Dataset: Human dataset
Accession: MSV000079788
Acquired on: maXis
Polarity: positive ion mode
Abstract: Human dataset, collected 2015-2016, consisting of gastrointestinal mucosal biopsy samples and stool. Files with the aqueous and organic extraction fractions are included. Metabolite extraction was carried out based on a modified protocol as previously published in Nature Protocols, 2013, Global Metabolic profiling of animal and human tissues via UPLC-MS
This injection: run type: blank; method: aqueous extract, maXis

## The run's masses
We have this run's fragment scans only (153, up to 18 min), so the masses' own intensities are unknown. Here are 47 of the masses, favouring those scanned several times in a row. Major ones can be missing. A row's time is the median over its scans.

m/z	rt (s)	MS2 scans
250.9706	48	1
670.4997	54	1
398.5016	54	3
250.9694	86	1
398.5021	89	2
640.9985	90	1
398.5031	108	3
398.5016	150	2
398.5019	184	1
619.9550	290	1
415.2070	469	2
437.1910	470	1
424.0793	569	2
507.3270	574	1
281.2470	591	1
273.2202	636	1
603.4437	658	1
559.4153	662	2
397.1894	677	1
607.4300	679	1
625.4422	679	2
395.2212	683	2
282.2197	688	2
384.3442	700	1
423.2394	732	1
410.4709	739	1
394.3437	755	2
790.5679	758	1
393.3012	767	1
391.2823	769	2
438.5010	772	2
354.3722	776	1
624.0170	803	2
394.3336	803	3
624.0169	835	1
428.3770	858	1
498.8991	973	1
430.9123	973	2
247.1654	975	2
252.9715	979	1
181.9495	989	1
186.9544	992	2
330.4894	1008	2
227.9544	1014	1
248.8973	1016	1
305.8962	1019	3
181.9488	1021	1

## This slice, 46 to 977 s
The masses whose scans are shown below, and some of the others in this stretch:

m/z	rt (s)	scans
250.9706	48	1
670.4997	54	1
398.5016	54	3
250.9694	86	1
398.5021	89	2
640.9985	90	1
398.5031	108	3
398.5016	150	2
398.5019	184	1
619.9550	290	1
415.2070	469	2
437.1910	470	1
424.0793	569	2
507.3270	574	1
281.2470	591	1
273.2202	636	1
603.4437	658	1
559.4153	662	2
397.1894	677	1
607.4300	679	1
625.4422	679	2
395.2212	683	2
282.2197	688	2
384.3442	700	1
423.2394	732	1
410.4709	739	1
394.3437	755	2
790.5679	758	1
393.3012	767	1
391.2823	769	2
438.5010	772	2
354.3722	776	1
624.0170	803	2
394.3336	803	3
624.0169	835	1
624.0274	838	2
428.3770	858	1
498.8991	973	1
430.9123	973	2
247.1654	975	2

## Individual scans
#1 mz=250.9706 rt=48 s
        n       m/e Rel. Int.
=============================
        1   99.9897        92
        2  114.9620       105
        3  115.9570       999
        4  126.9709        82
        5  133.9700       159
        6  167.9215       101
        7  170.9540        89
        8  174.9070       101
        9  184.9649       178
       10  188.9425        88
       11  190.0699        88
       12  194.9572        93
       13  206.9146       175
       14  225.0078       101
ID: Tentative formulas, best first: C7H8ClN2O2S2+ 0.16.

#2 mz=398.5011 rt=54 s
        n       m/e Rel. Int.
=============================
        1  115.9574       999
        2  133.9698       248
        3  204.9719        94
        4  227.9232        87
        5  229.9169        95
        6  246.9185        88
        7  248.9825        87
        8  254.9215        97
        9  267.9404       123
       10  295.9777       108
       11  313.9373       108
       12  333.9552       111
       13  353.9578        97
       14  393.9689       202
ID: Likely inorganic or metal-containing ion. A better scan would help confirm this. (p = 0.76)

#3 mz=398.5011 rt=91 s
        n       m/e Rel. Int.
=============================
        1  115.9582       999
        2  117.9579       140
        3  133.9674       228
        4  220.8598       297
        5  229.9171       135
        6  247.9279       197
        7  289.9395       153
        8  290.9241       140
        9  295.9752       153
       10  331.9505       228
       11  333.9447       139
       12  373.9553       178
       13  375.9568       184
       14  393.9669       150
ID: Likely inorganic or metal-containing ion. A better scan would help confirm this. (p = 0.62)

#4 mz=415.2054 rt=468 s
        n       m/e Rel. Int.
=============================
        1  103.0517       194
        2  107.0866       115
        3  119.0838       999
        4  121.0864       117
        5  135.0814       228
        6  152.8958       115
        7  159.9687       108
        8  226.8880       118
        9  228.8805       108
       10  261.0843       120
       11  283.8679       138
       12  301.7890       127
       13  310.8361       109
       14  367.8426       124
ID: Ion formula probably C22H32NaO6+. A better scan would help confirm this.

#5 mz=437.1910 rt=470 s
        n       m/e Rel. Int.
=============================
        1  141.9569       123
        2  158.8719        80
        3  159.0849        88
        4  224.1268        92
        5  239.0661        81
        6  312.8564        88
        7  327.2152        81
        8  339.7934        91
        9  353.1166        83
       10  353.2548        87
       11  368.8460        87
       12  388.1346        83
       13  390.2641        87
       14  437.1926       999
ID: Ion formula probably C24H30NaO6+. A better scan would help confirm this.

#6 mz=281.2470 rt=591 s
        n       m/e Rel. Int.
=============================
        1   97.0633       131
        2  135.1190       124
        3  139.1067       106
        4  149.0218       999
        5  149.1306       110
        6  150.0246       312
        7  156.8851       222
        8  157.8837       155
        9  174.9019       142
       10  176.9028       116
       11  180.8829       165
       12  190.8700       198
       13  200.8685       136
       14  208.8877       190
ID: Ion formula probably C18H33O2+. Some main peaks are unassigned, so the spectrum may be mixed.

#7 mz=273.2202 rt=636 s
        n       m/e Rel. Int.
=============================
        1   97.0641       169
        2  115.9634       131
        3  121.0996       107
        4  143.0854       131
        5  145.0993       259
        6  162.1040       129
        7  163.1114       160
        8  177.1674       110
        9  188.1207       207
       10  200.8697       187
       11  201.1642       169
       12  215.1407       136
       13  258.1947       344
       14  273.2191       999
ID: Ion formula probably C19H29O+.

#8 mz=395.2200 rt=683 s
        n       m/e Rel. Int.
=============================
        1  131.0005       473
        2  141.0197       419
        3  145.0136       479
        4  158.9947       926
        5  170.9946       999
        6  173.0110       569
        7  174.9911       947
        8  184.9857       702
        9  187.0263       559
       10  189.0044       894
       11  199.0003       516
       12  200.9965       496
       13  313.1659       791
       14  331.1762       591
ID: Likely metal adduct ion. A better scan would help confirm this. (p = 0.59)

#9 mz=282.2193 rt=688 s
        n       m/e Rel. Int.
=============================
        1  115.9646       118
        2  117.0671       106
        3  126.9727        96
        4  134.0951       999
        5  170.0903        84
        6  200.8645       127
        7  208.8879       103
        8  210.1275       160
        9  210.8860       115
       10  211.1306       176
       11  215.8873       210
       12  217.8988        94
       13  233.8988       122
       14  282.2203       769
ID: C20H28N+; most likely C20H27N as [M+H]+. No structure assigned. A better scan would help confirm this. (p = 0.86).
Peaks: 134.0951: C9H12N+; 210.1275: C15H16N+; 282.2203: C20H28N+ precursor
Candidates for C20H27N [M+H]+, with the chance of each: 30% DBDPA, CC(C)(C)c1ccc(Nc2ccc(C(C)(C)C)cc2)cc1; 27% N-phenyl-4-(2,4,4-trimethylpentan-2-yl)aniline, CC(C)(C)CC(C)(C)c1ccc(Nc2ccccc2)cc1; 43% other

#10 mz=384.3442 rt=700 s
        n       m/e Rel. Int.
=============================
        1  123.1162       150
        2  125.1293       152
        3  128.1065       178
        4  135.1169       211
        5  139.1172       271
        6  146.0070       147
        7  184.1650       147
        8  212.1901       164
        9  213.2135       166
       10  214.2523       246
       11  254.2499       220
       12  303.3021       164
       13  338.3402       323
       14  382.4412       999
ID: Mass differences fit CH2O2 to 338.3402.

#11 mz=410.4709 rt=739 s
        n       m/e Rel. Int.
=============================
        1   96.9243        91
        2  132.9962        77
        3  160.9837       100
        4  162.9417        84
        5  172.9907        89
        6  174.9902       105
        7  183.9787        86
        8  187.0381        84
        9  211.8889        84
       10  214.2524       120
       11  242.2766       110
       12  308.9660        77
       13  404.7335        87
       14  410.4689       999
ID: Ion formula probably C28H60N+.

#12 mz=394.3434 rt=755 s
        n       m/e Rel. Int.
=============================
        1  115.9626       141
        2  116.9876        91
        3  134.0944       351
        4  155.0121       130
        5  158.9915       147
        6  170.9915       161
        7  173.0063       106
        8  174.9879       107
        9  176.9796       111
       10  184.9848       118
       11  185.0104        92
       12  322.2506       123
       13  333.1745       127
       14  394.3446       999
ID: Ion formula probably C28H44N+. A better scan would help confirm this. Some main peaks are unassigned, so the spectrum may be mixed.

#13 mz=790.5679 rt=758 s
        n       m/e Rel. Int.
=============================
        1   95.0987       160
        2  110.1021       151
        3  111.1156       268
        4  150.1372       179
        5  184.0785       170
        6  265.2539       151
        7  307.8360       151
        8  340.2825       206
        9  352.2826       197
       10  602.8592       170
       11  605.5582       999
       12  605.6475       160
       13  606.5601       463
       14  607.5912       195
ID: Ion formula C46H81NO7P+; adduct and structure open. A better scan would help confirm this.

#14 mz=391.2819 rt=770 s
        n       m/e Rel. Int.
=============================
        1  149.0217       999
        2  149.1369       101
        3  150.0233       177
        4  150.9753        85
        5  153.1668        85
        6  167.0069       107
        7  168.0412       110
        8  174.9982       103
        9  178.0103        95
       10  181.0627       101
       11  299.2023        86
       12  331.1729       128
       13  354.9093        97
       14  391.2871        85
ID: Ion formula probably C24H39O4+. (p = 0.68). Class: Benzene and substituted derivatives.
Peaks: 149.0217: C8H5O3+; 181.0627: C13H9O+; 391.2871: C24H39O4+ precursor

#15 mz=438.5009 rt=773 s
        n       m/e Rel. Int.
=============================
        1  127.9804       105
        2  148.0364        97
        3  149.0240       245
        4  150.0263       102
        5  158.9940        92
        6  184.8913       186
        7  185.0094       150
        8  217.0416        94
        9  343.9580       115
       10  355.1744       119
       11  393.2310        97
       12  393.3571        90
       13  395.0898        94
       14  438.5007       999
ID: Ion formula probably C30H64N+. A better scan would help confirm this. Some main peaks are unassigned, so the spectrum may be mixed.

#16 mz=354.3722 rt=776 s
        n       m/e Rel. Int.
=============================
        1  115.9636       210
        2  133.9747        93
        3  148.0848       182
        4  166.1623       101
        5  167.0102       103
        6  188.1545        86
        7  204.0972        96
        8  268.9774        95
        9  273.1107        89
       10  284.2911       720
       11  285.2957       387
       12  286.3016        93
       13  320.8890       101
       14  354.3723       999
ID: Ion formula probably C23H48NO+. Some main peaks are unassigned, so the spectrum may be mixed.

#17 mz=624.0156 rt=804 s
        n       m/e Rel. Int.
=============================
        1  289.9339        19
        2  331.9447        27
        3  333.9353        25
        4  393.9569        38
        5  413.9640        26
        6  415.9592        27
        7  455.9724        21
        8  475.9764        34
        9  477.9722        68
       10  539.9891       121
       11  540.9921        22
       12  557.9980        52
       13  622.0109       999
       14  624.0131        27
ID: Likely inorganic or metal-containing ion. (p = 0.80)

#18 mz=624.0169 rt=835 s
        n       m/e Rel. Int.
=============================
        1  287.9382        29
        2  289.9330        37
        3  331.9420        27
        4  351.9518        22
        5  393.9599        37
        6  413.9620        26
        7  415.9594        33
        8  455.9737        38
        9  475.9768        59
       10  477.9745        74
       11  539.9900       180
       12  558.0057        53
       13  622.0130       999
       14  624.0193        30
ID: Likely inorganic or metal-containing ion. (p = 0.80)

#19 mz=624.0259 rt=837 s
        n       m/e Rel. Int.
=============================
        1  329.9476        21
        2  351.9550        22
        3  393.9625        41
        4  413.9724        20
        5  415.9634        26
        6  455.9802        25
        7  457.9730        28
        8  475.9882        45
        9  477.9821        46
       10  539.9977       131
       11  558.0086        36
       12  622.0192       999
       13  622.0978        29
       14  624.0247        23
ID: Likely inorganic or metal-containing ion. A better scan would help confirm this. (p = 0.51)

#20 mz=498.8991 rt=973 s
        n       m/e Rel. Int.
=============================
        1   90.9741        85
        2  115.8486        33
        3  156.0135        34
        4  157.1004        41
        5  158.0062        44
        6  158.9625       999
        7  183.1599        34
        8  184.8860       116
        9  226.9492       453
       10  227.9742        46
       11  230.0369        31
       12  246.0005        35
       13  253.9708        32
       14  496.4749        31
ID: Likely salt cluster ion. (p = 0.80)

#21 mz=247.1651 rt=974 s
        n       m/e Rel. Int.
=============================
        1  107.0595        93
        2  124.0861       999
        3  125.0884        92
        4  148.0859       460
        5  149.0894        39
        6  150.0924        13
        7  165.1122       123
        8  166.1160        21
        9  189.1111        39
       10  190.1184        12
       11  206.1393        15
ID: Ion formula probably C12H19N6+. (p = 0.74).
Peaks: 107.0595: C6H7N2+; 124.0861: C6H10N3+; 148.0859: C8H10N3+; 165.1122: C8H13N4+

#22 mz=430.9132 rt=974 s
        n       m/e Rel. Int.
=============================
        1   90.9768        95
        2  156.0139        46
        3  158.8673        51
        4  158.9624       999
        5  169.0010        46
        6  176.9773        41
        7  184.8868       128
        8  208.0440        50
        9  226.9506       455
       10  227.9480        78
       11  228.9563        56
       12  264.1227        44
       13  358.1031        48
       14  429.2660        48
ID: Likely salt cluster ion. (p = 0.80)

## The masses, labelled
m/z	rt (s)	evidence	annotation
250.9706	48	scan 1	no label
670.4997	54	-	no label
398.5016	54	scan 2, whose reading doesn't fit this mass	no label
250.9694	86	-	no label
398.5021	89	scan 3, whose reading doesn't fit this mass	no label
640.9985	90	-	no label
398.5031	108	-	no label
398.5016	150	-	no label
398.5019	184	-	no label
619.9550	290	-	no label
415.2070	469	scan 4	tentatively C22H32NaO6+
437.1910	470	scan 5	tentatively C24H30NaO6+
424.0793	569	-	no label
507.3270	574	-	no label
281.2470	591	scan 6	tentatively C18H33O2+ (the spectrum may be mixed)
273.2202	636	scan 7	tentatively C19H29O+
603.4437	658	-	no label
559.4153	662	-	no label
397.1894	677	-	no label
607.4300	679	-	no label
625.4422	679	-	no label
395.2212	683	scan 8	probably a metal adduct ion
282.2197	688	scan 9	probably C20H27N [M+H]+
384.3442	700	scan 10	no label
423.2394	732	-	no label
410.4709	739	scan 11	tentatively C28H60N+
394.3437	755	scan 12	tentatively C28H44N+ (the spectrum may be mixed)
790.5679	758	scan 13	probably C46H81NO7P+
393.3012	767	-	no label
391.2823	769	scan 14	tentatively C24H39O4+
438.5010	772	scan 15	tentatively C30H64N+ (the spectrum may be mixed)
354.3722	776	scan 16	tentatively C23H48NO+ (the spectrum may be mixed)
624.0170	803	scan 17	probably an inorganic or metal-containing ion
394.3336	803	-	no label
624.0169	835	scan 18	probably an inorganic or metal-containing ion
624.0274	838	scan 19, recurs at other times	probably an inorganic or metal-containing ion (perhaps background, or a peak's tail)
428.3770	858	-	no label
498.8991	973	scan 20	probably a salt cluster ion
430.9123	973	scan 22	probably a salt cluster ion
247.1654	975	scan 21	tentatively C12H19N6+